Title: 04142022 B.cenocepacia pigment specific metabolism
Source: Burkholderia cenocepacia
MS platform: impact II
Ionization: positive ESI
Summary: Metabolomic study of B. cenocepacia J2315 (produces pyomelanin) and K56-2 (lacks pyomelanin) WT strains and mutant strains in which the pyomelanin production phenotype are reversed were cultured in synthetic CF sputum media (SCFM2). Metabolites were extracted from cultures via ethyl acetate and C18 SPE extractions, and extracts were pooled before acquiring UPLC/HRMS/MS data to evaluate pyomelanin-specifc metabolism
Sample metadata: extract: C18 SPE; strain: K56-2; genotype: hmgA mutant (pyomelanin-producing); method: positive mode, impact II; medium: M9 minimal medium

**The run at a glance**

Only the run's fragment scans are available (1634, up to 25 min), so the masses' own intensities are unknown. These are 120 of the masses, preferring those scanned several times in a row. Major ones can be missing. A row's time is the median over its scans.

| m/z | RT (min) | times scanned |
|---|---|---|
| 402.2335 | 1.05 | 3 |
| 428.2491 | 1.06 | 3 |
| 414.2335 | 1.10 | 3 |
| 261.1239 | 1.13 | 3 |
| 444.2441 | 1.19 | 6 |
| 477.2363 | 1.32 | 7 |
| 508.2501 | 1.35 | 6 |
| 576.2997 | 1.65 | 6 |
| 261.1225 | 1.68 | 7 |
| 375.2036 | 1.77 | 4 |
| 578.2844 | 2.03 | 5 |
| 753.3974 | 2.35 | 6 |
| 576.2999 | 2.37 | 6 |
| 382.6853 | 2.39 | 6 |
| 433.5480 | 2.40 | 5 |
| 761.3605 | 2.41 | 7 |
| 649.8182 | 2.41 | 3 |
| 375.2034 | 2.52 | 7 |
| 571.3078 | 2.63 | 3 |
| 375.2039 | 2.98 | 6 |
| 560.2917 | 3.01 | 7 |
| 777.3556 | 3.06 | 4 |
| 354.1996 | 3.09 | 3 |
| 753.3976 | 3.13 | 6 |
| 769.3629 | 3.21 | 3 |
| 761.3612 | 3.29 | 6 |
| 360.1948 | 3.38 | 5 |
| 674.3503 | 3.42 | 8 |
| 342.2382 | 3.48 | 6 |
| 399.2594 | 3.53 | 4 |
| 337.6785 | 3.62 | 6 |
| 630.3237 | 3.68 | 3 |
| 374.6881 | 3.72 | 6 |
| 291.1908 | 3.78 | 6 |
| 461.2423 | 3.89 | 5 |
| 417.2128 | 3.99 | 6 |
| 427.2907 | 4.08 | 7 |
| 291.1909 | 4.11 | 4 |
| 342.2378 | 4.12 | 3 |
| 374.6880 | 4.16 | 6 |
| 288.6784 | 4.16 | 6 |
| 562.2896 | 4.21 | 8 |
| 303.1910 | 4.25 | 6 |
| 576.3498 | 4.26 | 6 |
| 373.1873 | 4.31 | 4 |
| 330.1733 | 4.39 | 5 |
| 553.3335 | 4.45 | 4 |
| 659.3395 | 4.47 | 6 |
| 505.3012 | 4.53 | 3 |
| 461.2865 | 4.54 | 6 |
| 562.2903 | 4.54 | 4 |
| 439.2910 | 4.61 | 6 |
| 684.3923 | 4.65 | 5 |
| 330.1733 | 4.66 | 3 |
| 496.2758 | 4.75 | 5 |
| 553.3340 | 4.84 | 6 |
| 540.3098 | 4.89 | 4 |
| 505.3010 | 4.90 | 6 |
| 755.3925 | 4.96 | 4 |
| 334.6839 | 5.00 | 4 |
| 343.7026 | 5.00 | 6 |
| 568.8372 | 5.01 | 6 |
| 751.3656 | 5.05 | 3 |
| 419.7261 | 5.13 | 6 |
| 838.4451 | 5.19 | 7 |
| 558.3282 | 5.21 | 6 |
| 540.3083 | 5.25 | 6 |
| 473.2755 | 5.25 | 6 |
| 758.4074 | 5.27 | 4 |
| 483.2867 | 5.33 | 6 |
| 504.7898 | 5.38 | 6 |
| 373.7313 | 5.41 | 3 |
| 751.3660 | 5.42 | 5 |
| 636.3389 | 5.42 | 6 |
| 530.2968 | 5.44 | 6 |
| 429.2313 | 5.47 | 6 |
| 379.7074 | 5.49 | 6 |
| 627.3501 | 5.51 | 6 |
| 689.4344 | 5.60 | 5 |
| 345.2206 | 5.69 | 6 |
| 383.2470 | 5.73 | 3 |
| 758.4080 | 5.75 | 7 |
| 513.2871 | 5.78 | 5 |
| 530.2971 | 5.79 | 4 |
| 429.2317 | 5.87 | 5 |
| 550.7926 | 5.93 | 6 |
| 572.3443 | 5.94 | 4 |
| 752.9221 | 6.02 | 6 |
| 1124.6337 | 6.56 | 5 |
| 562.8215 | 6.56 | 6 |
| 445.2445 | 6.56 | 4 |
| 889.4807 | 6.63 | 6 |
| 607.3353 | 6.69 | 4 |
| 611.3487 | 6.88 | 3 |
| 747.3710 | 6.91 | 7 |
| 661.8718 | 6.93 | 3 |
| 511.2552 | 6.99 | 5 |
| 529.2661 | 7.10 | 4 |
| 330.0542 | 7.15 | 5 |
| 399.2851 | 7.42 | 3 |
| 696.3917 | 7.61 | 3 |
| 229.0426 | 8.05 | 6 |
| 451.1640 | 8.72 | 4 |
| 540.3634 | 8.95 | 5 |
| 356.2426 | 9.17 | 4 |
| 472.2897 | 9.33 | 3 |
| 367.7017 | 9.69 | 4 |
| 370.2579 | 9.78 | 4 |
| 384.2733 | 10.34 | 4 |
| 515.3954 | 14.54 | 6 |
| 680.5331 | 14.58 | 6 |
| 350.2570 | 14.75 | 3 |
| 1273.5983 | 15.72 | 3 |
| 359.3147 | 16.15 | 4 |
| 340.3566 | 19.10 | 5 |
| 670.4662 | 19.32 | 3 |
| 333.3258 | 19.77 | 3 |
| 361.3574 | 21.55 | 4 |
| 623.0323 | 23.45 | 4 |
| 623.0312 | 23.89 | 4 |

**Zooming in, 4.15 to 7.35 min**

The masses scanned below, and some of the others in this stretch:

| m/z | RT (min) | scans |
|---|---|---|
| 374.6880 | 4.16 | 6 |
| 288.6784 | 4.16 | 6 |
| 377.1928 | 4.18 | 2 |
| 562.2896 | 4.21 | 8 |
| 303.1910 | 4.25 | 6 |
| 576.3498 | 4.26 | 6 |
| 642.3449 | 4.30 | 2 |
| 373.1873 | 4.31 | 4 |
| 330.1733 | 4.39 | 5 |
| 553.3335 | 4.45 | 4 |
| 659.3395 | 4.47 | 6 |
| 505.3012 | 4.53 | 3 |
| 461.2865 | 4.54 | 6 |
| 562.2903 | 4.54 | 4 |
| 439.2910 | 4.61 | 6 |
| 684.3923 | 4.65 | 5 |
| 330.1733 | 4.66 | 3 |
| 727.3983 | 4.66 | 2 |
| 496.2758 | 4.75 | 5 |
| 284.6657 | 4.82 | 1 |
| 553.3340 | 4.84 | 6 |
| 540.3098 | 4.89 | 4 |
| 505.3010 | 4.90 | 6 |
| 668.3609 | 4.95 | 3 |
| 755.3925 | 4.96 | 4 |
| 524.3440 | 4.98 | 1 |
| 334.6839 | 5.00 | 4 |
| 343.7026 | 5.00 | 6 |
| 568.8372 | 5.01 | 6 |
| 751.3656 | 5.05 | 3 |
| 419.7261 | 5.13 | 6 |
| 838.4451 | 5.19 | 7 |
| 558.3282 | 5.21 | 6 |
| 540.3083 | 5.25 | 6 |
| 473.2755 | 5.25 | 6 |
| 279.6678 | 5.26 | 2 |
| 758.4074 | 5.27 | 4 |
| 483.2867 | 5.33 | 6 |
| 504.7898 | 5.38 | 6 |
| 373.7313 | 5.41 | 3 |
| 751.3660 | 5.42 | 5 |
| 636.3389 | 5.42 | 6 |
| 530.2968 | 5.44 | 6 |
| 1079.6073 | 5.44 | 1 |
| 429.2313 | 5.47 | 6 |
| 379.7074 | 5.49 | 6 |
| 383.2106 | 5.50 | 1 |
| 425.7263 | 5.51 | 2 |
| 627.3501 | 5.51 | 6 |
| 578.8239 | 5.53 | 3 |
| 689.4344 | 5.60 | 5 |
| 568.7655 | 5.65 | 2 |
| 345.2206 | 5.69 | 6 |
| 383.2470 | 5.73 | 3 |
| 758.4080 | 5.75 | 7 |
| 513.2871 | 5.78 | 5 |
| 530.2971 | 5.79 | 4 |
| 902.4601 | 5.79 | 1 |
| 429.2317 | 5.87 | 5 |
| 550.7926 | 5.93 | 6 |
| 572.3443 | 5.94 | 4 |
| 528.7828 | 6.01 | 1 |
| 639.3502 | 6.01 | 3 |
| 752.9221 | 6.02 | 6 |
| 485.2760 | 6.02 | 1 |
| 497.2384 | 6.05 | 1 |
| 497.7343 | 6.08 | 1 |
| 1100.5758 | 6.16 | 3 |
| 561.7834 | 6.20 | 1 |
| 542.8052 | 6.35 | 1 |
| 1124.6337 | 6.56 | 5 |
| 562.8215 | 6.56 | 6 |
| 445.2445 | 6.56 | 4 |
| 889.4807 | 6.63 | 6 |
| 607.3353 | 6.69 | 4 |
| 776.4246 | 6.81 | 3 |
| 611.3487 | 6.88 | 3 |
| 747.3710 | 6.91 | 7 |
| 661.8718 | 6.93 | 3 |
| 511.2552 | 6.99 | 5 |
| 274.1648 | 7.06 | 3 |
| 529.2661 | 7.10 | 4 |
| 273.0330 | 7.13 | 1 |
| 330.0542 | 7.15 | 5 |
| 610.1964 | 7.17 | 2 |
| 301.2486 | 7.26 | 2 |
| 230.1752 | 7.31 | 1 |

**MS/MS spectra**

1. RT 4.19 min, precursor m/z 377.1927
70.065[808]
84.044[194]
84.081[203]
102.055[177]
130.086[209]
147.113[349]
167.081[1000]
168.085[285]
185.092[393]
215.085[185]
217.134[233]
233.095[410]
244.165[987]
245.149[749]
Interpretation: Fragments with one fitting formula: 147.113 C6H15N2O2+, 102.055 C4H8NO2+, 84.081 C5H10N+, 84.044 C4H6NO+, 70.065 C4H8N+.

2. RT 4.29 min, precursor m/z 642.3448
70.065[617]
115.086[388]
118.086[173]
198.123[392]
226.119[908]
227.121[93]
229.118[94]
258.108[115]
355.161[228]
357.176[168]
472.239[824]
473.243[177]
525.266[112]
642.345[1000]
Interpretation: C28H48N7O10+; most likely C28H47N7O10 as [M+H]+. No structure assigned.
Assigned peaks: m/z 642.345 C28H48N7O10+ (precursor); m/z 472.239 C20H34N5O8+; m/z 226.119 C10H16N3O3+; m/z 198.123 C9H16N3O2+; m/z 118.086 C5H12NO2+; m/z 115.086 C5H11N2O+; m/z 70.065 C4H8N+

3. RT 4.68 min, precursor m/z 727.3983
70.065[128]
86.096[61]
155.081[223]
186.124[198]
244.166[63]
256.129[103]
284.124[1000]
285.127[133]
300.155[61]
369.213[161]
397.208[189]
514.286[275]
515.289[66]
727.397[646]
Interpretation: Best ion formula, uncertain: C32H55N8O11+.
Assigned peaks: m/z 727.397 C32H55N8O11+ (precursor); m/z 514.286 C23H40N5O8+; m/z 244.166 C11H22N3O3+; m/z 186.124 C8H16N3O2+; m/z 155.081 C7H11N2O2+; m/z 86.096 C5H12N+; m/z 70.065 C4H8N+

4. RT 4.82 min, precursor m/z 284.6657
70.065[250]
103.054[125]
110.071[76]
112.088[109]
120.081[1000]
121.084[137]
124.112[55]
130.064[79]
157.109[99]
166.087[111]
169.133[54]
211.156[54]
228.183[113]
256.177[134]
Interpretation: Fragments with one fitting formula: 70.065 C4H8N+.

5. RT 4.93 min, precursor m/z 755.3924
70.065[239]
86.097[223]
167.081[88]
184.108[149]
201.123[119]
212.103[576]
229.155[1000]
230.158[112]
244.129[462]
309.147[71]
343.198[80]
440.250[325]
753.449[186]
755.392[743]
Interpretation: C33H55N8O12+; most likely C33H54N8O12 as [M+H]+. No structure assigned. A better scan would help confirm this.
Assigned peaks: m/z 755.392 C33H55N8O12+ (precursor); m/z 309.147 C20H21O3+; m/z 229.155 C11H21N2O3+; m/z 212.103 C9H14N3O3+; m/z 201.123 C9H17N2O3+; m/z 184.108 C8H14N3O2+; m/z 167.081 C8H11N2O2+; m/z 86.097 C5H12N+; m/z 70.065 C4H8N+

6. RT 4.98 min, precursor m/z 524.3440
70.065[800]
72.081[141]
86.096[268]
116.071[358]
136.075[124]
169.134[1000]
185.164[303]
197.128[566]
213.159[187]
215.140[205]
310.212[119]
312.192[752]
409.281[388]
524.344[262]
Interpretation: Tentatively CC(C)CC(NC(=O)C(N)C(C)C)C(=O)N1CCCC1C(=O)NC(C(=O)N1CCCC1C(=O)O)C(C)C or a related isomer (C26H45N5O6, [M+H]+).
Assigned peaks: m/z 524.344 C26H46N5O6+ (precursor); m/z 409.281 C21H37N4O4+; m/z 312.192 C15H26N3O4+; m/z 310.212 C16H28N3O3+; m/z 215.140 C10H19N2O3+; m/z 213.159 C11H21N2O2+; m/z 197.128 C10H17N2O2+; m/z 185.164 C10H21N2O+; m/z 169.134 C9H17N2O+; m/z 136.075 C8H10NO+; m/z 116.071 C5H10NO2+; m/z 86.096 C5H12N+; m/z 72.081 C4H10N+; m/z 70.065 C4H8N+

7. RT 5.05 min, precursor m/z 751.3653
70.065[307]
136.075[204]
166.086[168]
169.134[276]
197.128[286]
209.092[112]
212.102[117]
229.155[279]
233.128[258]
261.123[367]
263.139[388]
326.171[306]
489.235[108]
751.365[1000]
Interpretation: Likely CC(C)C(NC(=O)C1CCCN1C(=O)C(N)Cc1ccc(O)cc1)C(=O)NC(CCC(=O)O)C(=O)N1CCCC1C(=O)NC(Cc1ccccc1)C(=O)O or a close isomer (C38H50N6O10, [M+H]+).
Assigned peaks: m/z 751.365 C38H51N6O10+ (precursor); m/z 489.235 C24H33N4O7+; m/z 326.171 C15H24N3O5+; m/z 263.139 C14H19N2O3+; m/z 261.123 C14H17N2O3+; m/z 233.128 C13H17N2O2+; m/z 229.155 C11H21N2O3+; m/z 212.102 C9H14N3O3+; m/z 209.092 C10H13N2O3+; m/z 197.128 C10H17N2O2+; m/z 169.134 C9H17N2O+; m/z 166.086 C9H12NO2+; m/z 136.075 C8H10NO+; m/z 70.065 C4H8N+

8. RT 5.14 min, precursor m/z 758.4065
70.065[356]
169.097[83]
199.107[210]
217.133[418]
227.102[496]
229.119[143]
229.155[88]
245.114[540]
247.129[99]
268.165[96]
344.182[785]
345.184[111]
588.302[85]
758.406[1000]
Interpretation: C37H56N7O10+; most likely C37H55N7O10 as [M+H]+. No structure assigned.
Assigned peaks: m/z 588.302 C29H42N5O8+; m/z 268.165 C13H22N3O3+; m/z 229.155 C11H21N2O3+; m/z 227.102 C10H15N2O4+; m/z 217.133 C13H17N2O+; m/z 199.107 C9H15N2O3+; m/z 169.097 C8H13N2O2+; m/z 70.065 C4H8N+

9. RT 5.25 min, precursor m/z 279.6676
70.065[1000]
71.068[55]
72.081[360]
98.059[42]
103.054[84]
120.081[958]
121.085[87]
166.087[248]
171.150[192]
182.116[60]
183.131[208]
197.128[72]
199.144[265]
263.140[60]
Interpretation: Fragments with one fitting formula: 72.081 C4H10N+, 70.065 C4H8N+.

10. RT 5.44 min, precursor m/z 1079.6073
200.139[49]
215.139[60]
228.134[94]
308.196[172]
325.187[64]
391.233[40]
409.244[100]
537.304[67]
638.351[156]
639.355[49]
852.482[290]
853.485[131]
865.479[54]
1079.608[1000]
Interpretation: Tentatively CCC(C)C(NC(=O)C(N)CC(N)=O)C(=O)N1CCCC1C(=O)N1CCCC1C(=O)NC(CC(C)C)C(=O)NC(C(=O)NC(CCC(N)=O)C(=O)NC(C(=O)N1CCCC1C(=O)NC(C(=O)O)C(C)C)C(C)O)C(C)O or a related isomer (C49H82N12O15, [M+H]+).
Assigned peaks: m/z 1079.608 C49H83N12O15+ (precursor); m/z 308.196 C16H26N3O3+; m/z 228.134 C10H18N3O3+; m/z 215.139 C10H19N2O3+; m/z 200.139 C9H18N3O2+
Candidates for C49H82N12O15 [M+H]+, with the chance of each: CCC(C)C(NC(=O)C(N)CC(N)=O)C(=O)N1CCCC1C(=O)N1CCCC1C(=O)NC(CC(C)C)C(=O)NC(C(=O)NC(CCC(N)=O)C(=O)NC(C(=O)N1CCCC1C(=O)NC(C(=O)O)C(C)C)C(C)O)C(C)O (0.23); not listed (0.77)

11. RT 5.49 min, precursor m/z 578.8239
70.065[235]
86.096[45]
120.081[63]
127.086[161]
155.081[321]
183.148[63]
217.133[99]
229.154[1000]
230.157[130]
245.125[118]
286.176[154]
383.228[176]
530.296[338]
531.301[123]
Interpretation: Fragments with one fitting formula: 120.081 C8H10N+, 70.065 C4H8N+.

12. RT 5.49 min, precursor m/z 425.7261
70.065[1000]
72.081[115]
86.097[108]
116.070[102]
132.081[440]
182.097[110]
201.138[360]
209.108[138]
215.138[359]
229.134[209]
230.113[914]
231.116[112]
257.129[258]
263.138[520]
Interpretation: Fragments with one fitting formula: 132.081 C9H10N+, 116.070 C5H10NO2+, 86.097 C5H12N+, 72.081 C4H10N+, 70.065 C4H8N+.

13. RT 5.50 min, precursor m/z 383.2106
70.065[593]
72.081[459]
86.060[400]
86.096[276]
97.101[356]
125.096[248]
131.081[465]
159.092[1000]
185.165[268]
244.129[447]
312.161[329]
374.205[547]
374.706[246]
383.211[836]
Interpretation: Fragments with one fitting formula: 159.092 C10H11N2+, 131.081 C5H11N2O2+, 125.096 C8H13O+, 97.101 C7H13+, 86.096 C5H12N+, 86.060 C4H8NO+, 72.081 C4H10N+, 70.065 C4H8N+.

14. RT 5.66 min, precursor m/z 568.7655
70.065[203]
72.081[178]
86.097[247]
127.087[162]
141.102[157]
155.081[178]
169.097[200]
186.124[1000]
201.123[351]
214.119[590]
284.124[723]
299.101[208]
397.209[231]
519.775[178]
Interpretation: Fragments with one fitting formula: 141.102 C7H13N2O+, 127.087 C6H11N2O+, 86.097 C5H12N+, 72.081 C4H10N+, 70.065 C4H8N+.

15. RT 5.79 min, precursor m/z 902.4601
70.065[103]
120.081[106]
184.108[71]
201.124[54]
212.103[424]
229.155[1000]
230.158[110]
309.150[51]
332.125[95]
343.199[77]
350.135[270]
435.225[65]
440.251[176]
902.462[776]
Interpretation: Tentatively CCC(C)C(NC(=O)C1CCCN1C(=O)C(CC(N)=O)NC(=O)C1CCCN1C(=O)C(NC(=O)C(CC(=O)O)NC(=O)C(CO)NC(=O)C(N)Cc1ccccc1)C(C)CC)C(=O)O or a related isomer (C42H63N9O13, [M+H]+). Likely class: Peptidomimetics.
Assigned peaks: m/z 902.462 C42H64N9O13+ (precursor); m/z 229.155 C11H21N2O3+; m/z 212.103 C9H14N3O3+; m/z 201.124 C9H17N2O3+; m/z 184.108 C8H14N3O2+; m/z 120.081 C8H10N+; m/z 70.065 C4H8N+
Candidates for C42H63N9O13 [M+H]+, with the chance of each: CCC(C)C(NC(=O)C1CCCN1C(=O)C(CC(N)=O)NC(=O)C1CCCN1C(=O)C(NC(=O)C(CC(=O)O)NC(=O)C(CO)NC(=O)C(N)Cc1ccccc1)C(C)CC)C(=O)O (0.15); not listed (0.85)

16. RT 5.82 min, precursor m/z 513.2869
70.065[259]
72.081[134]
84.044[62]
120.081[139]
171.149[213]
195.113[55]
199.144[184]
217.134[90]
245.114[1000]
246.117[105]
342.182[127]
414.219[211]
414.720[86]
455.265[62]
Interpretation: Fragments with one fitting formula: 171.149 C9H19N2O+, 120.081 C8H10N+, 84.044 C4H6NO+, 72.081 C4H10N+, 70.065 C4H8N+.

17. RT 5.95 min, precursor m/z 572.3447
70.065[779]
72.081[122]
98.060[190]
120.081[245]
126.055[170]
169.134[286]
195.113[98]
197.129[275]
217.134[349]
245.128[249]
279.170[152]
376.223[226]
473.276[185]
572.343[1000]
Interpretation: Tentatively CC(C)CC(NC(=O)C(Cc1ccccc1)NC(=O)C1CCCN1C(=O)C1CCCN1C(=O)C(N)C(C)C)C(=O)O or a related isomer (C30H45N5O6, [M+H]+).
Assigned peaks: m/z 572.343 C30H46N5O6+ (precursor); m/z 473.276 C25H37N4O5+; m/z 376.223 C20H30N3O4+; m/z 279.170 C15H23N2O3+; m/z 245.128 C14H17N2O2+; m/z 217.134 C13H17N2O+; m/z 197.129 C10H17N2O2+; m/z 195.113 C10H15N2O2+; m/z 169.134 C9H17N2O+; m/z 126.055 C6H8NO2+; m/z 120.081 C8H10N+; m/z 98.060 C5H8NO+; m/z 72.081 C4H10N+; m/z 70.065 C4H8N+

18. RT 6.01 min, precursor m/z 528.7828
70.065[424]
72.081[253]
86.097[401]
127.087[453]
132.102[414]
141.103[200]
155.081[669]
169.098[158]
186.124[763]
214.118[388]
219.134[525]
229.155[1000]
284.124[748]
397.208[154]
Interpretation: Fragments with one fitting formula: 141.103 C7H13N2O+, 132.102 C6H14NO2+, 127.087 C6H11N2O+, 86.097 C5H12N+, 72.081 C4H10N+, 70.065 C4H8N+.

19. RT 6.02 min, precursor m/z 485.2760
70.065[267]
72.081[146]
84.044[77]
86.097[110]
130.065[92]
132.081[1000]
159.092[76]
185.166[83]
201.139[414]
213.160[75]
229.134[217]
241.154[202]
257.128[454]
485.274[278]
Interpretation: C26H37N4O5+; most likely C26H36N4O5 as [M+H]+. No structure assigned.
Assigned peaks: m/z 485.274 C26H37N4O5+ (precursor); m/z 257.128 C15H17N2O2+; m/z 241.154 C12H21N2O3+; m/z 229.134 C14H17N2O+; m/z 213.160 C11H21N2O2+; m/z 201.139 C13H17N2+; m/z 185.166 C10H21N2O+; m/z 159.092 C10H11N2+; m/z 132.081 C9H10N+; m/z 130.065 C9H8N+; m/z 86.097 C5H12N+; m/z 84.044 C4H6NO+; m/z 72.081 C4H10N+; m/z 70.065 C4H8N+

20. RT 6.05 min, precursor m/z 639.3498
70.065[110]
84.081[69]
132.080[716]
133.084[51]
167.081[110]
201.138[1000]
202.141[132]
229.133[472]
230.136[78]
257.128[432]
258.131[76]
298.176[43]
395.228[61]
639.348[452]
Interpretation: C33H47N6O7+; most likely C33H46N6O7 as [M+H]+. No structure assigned.
Assigned peaks: m/z 639.348 C33H47N6O7+ (precursor); m/z 395.228 C19H31N4O5+; m/z 298.176 C14H24N3O4+; m/z 257.128 C15H17N2O2+; m/z 229.133 C14H17N2O+; m/z 201.138 C13H17N2+; m/z 167.081 C8H11N2O2+; m/z 132.080 C9H10N+; m/z 84.081 C5H10N+; m/z 70.065 C4H8N+

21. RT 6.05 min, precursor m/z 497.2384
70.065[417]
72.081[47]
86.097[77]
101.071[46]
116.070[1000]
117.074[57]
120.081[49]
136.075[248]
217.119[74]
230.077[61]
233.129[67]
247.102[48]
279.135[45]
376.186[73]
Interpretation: Fragments with one fitting formula: 116.070 C5H10NO2+, 86.097 C5H12N+, 70.065 C4H8N+. Ranked ion formulas (unconfirmed): C26H33N4O6+, score 0.08.

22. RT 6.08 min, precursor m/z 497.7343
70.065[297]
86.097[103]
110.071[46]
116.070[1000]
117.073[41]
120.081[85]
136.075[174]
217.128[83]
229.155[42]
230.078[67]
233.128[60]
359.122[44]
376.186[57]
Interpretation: Fragments with one fitting formula: 120.081 C8H10N+, 116.070 C5H10NO2+, 86.097 C5H12N+, 70.065 C4H8N+.

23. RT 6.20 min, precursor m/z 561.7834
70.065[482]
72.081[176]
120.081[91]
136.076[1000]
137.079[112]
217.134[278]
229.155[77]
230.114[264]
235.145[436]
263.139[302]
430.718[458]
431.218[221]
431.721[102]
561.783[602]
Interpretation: Fragments with one fitting formula: 136.076 C8H10NO+, 120.081 C8H10N+, 72.081 C4H10N+, 70.065 C4H8N+.

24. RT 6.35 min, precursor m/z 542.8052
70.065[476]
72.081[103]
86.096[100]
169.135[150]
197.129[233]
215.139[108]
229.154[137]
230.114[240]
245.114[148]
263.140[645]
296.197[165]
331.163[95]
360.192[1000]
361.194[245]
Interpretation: Fragments with one fitting formula: 86.096 C5H12N+, 72.081 C4H10N+, 70.065 C4H8N+.

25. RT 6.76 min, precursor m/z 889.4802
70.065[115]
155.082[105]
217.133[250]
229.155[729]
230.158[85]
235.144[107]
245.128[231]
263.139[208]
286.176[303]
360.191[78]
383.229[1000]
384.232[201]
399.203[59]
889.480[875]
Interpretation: Tentatively CCC(C)C(NC(=O)C1CCCN1C(=O)CNC(=O)C1CCCN1C(=O)C(Cc1ccccc1)NC(=O)C1CCCN1C(=O)C(Cc1ccc(O)cc1)NC(=O)C(N)C(C)C)C(=O)O or a related isomer (C46H64N8O10, [M+H]+).
Assigned peaks: m/z 889.480 C46H65N8O10+ (precursor); m/z 263.139 C14H19N2O3+; m/z 245.128 C14H17N2O2+; m/z 235.144 C13H19N2O2+; m/z 229.155 C11H21N2O3+; m/z 217.133 C13H17N2O+; m/z 155.082 C7H11N2O2+; m/z 70.065 C4H8N+
Candidates for C46H64N8O10 [M+H]+, with the chance of each: CCC(C)C(NC(=O)C1CCCN1C(=O)CNC(=O)C1CCCN1C(=O)C(Cc1ccccc1)NC(=O)C1CCCN1C(=O)C(Cc1ccc(O)cc1)NC(=O)C(N)C(C)C)C(=O)O (0.38); not listed (0.62)

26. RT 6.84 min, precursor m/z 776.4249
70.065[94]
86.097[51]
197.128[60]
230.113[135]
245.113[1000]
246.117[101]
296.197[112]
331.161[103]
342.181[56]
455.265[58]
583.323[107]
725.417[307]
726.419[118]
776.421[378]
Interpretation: Fragments with one fitting formula: 86.097 C5H12N+, 70.065 C4H8N+.

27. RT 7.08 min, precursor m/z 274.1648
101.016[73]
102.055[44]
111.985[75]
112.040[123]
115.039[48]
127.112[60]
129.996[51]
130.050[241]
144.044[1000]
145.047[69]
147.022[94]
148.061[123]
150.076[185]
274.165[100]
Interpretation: C13H24NO5+; most likely C13H23NO5 as [M+H]+. No structure assigned.
Assigned peaks: m/z 274.165 C13H24NO5+ (precursor); m/z 150.076 C5H12NO4+; m/z 148.061 C5H10NO4+; m/z 144.044 C9H6NO+; m/z 130.050 C5H8NO3+; m/z 127.112 C8H15O+; m/z 115.039 C5H7O3+; m/z 112.040 C5H6NO2+; m/z 102.055 C4H8NO2+
Candidates for C13H23NO5 [M+H]+, with the chance of each: Glu-C8:0, CCCCCCCC(=O)NC(CCC(=O)O)C(=O)O (0.27); not listed (0.73)

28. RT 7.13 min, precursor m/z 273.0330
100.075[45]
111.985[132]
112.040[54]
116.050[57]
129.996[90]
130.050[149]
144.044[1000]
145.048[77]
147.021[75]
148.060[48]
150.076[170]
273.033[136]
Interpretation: [M+H]+ of C13H8N2O3S, probably Indolokine A5, O=C(O)c1csc(C(=O)c2c[nH]c3ccccc23)n1.
Assigned peaks: m/z 273.033 C13H9N2O3S+ (precursor); m/z 144.044 C9H6NO+ (*C(=O)c1c[nH]c2ccccc12); m/z 129.996 C4H4NO2S+ (*c1nc(C(=O)O)cs1); m/z 116.050 C8H6N+ (*c1c[nH]c2ccccc12); m/z 111.985 C4H2NOS+
Candidates for C13H8N2O3S [M+H]+, with the chance of each: Indolokine A5, O=C(O)c1csc(C(=O)c2c[nH]c3ccccc23)n1 (0.72); 1H-indole-3-carbonyl 1,3-thiazole-4-carboxylate, O=C(OC(=O)c1c[nH]c2ccccc12)c1cscn1 (0.03); not listed (0.25)

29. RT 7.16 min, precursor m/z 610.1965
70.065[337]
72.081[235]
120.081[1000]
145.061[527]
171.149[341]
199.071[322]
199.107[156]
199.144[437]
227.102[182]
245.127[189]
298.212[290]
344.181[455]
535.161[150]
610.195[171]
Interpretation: Fragments with one fitting formula: 145.061 C5H9N2O3+, 120.081 C8H10N+, 72.081 C4H10N+, 70.065 C4H8N+.

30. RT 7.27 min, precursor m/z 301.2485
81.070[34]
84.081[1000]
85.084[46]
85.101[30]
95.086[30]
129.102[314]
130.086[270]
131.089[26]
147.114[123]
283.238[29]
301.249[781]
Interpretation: [M+H]+ of C16H32N2O3; best candidate, uncertain: Lys-C10:0, CCCCCCCCCC(=O)NC(CCCCN)C(=O)O.
Assigned peaks: m/z 301.249 C16H33N2O3+ (precursor); m/z 147.114 C6H15N2O2+; m/z 130.086 C6H12NO2+; m/z 129.102 C6H13N2O+; m/z 84.081 C5H10N+
Candidates for C16H32N2O3 [M+H]+, with the chance of each: Lys-C10:0, CCCCCCCCCC(=O)NC(CCCCN)C(=O)O (0.66); not listed (0.34)

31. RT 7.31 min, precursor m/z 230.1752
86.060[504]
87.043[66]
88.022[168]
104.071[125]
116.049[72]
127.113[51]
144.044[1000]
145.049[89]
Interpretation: C12H24NO3+; most likely C12H23NO3 as [M+H]+. No structure assigned. Much of the strong signal is not assigned to this ion.

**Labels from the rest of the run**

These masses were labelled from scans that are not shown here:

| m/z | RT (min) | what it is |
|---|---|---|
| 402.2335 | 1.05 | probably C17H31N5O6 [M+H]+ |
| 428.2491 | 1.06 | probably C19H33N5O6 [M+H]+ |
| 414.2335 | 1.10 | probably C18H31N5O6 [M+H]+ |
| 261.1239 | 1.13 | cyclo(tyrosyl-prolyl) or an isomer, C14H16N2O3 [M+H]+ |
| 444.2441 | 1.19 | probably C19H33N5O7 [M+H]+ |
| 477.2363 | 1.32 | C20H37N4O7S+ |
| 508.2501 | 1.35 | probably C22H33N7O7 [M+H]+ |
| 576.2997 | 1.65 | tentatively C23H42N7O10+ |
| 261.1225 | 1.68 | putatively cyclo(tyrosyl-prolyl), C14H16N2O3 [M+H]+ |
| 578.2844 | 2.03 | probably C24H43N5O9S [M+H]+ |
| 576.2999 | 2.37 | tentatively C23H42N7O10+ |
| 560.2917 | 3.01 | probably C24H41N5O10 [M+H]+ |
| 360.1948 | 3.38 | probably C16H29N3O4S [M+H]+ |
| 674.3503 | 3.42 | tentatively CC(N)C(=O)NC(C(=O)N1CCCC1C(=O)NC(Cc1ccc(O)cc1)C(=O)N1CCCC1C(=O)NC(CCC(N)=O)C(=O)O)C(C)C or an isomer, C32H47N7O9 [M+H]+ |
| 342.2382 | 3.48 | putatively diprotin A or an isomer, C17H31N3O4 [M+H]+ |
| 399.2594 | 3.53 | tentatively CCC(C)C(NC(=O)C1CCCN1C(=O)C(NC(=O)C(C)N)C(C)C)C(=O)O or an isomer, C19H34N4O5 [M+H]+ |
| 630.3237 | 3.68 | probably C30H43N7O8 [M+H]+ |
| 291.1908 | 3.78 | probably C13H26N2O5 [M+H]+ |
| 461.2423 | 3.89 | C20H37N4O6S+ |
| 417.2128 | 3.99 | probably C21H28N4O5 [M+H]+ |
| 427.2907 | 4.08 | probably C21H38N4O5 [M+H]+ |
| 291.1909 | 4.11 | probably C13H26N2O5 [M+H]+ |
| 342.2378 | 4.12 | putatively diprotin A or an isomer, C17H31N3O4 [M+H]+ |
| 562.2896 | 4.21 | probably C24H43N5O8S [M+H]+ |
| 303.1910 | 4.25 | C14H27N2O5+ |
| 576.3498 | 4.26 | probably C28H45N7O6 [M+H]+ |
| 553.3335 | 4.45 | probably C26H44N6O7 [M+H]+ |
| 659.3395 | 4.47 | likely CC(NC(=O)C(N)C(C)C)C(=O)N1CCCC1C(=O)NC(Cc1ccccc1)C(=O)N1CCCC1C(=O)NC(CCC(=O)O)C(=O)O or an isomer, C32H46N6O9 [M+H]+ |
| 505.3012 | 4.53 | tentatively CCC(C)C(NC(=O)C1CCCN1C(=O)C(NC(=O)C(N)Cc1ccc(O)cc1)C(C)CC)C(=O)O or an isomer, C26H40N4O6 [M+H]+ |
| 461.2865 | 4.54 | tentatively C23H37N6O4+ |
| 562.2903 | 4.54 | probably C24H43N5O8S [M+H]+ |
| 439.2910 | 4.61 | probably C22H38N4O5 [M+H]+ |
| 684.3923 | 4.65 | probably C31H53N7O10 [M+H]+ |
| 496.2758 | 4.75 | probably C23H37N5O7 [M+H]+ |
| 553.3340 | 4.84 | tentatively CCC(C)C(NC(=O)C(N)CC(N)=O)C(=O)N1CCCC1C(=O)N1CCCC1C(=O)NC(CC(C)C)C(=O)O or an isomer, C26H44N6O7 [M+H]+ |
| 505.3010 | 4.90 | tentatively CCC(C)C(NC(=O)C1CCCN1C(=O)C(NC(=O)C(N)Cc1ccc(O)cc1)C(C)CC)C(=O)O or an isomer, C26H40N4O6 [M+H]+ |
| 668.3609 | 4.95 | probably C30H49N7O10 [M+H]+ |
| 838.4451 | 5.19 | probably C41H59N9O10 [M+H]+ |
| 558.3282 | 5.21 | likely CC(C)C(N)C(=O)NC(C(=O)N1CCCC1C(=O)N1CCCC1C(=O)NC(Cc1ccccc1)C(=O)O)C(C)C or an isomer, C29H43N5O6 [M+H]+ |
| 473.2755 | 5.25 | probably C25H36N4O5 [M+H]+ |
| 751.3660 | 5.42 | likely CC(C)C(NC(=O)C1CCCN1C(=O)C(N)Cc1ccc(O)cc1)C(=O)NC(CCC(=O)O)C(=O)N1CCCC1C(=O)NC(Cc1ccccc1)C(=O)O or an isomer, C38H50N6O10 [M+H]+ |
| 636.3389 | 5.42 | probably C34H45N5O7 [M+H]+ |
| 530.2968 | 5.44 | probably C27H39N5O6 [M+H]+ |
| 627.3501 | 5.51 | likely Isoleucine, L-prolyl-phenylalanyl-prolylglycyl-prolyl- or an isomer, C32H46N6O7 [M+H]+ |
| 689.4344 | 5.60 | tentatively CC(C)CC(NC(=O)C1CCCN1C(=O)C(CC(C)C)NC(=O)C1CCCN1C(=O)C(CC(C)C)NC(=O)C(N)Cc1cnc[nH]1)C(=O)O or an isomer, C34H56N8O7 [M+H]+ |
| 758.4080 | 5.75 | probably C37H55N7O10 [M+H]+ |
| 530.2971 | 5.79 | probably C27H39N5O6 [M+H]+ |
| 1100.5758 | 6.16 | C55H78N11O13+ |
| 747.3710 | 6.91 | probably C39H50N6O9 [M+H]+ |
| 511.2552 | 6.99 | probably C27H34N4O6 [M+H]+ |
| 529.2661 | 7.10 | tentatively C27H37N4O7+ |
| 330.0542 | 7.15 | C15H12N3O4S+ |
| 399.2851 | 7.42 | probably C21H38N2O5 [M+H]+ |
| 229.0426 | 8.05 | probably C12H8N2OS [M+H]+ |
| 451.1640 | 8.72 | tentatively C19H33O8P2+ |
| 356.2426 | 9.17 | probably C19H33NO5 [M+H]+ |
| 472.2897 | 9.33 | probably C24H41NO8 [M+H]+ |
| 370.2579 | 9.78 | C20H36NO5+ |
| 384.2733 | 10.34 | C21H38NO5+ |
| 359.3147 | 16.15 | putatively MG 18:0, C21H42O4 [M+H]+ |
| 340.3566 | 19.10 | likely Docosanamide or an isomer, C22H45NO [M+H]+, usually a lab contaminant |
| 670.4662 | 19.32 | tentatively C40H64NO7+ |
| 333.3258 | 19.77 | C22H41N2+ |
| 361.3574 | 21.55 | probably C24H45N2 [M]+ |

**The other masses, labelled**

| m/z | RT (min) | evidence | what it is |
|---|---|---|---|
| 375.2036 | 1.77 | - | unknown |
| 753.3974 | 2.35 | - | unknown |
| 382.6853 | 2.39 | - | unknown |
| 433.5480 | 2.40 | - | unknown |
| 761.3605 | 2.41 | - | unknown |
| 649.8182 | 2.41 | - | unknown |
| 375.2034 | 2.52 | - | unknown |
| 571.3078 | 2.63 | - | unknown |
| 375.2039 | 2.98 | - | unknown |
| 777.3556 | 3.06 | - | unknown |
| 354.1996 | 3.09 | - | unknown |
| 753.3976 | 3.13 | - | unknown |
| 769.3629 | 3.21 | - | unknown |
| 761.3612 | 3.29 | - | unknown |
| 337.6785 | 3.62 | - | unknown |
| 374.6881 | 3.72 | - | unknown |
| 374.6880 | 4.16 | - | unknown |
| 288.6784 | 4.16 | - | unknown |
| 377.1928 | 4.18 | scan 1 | unknown |
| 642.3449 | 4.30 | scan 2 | probably C28H47N7O10 [M+H]+ |
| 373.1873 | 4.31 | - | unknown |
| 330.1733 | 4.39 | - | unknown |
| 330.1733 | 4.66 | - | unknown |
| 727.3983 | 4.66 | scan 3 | tentatively C32H55N8O11+ |
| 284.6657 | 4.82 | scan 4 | unknown |
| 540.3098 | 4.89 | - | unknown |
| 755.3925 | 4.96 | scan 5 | probably C33H54N8O12 [M+H]+ |
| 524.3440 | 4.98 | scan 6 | tentatively CC(C)CC(NC(=O)C(N)C(C)C)C(=O)N1CCCC1C(=O)NC(C(=O)N1CCCC1C(=O)O)C(C)C or an isomer, C26H45N5O6 [M+H]+ |
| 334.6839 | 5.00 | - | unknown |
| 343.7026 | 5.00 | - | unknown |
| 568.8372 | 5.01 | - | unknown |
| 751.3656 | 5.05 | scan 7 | likely CC(C)C(NC(=O)C1CCCN1C(=O)C(N)Cc1ccc(O)cc1)C(=O)NC(CCC(=O)O)C(=O)N1CCCC1C(=O)NC(Cc1ccccc1)C(=O)O or an isomer, C38H50N6O10 [M+H]+ |
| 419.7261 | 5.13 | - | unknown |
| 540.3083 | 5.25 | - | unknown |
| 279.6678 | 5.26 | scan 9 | unknown |
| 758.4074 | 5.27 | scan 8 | probably C37H55N7O10 [M+H]+ |
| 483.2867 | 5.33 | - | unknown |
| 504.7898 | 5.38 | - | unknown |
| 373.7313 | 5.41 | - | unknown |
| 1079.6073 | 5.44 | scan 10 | tentatively CCC(C)C(NC(=O)C(N)CC(N)=O)C(=O)N1CCCC1C(=O)N1CCCC1C(=O)NC(CC(C)C)C(=O)NC(C(=O)NC(CCC(N)=O)C(=O)NC(C(=O)N1CCCC1C(=O)NC(C(=O)O)C(C)C)C(C)O)C(C)O or an isomer, C49H82N12O15 [M+H]+ |
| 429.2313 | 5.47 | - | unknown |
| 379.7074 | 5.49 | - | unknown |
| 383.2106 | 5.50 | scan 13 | unknown |
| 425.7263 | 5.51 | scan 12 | unknown |
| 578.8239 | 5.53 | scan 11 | unknown |
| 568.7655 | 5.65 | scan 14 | unknown |
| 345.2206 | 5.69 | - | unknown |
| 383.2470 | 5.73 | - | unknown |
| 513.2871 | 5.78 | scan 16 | unknown |
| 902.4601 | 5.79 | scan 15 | tentatively CCC(C)C(NC(=O)C1CCCN1C(=O)C(CC(N)=O)NC(=O)C1CCCN1C(=O)C(NC(=O)C(CC(=O)O)NC(=O)C(CO)NC(=O)C(N)Cc1ccccc1)C(C)CC)C(=O)O or an isomer, C42H63N9O13 [M+H]+ |
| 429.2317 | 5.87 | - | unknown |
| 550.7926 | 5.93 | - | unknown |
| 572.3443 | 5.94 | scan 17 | tentatively CC(C)CC(NC(=O)C(Cc1ccccc1)NC(=O)C1CCCN1C(=O)C1CCCN1C(=O)C(N)C(C)C)C(=O)O or an isomer, C30H45N5O6 [M+H]+ |
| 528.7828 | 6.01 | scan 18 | unknown |
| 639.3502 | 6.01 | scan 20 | probably C33H46N6O7 [M+H]+ |
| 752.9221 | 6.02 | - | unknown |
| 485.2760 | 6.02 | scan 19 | probably C26H36N4O5 [M+H]+ |
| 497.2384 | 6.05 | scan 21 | unknown |
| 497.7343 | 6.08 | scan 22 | unknown |
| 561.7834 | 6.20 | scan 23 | unknown |
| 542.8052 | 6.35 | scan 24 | unknown |
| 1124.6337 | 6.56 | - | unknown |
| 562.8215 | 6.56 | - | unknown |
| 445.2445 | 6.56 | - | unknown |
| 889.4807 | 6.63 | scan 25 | tentatively CCC(C)C(NC(=O)C1CCCN1C(=O)CNC(=O)C1CCCN1C(=O)C(Cc1ccccc1)NC(=O)C1CCCN1C(=O)C(Cc1ccc(O)cc1)NC(=O)C(N)C(C)C)C(=O)O or an isomer, C46H64N8O10 [M+H]+ |
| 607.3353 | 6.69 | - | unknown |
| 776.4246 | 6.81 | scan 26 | unknown |
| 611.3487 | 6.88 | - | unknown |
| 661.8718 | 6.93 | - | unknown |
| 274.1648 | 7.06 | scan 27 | probably C13H23NO5 [M+H]+ |
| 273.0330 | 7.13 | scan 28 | likely Indolokine A5, C13H8N2O3S [M+H]+ |
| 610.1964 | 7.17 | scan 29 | unknown |
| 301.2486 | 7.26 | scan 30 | tentatively Lys-C10:0, C16H32N2O3 [M+H]+ |
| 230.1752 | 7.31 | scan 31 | probably C12H23NO3 [M+H]+ (the spectrum may be mixed) |
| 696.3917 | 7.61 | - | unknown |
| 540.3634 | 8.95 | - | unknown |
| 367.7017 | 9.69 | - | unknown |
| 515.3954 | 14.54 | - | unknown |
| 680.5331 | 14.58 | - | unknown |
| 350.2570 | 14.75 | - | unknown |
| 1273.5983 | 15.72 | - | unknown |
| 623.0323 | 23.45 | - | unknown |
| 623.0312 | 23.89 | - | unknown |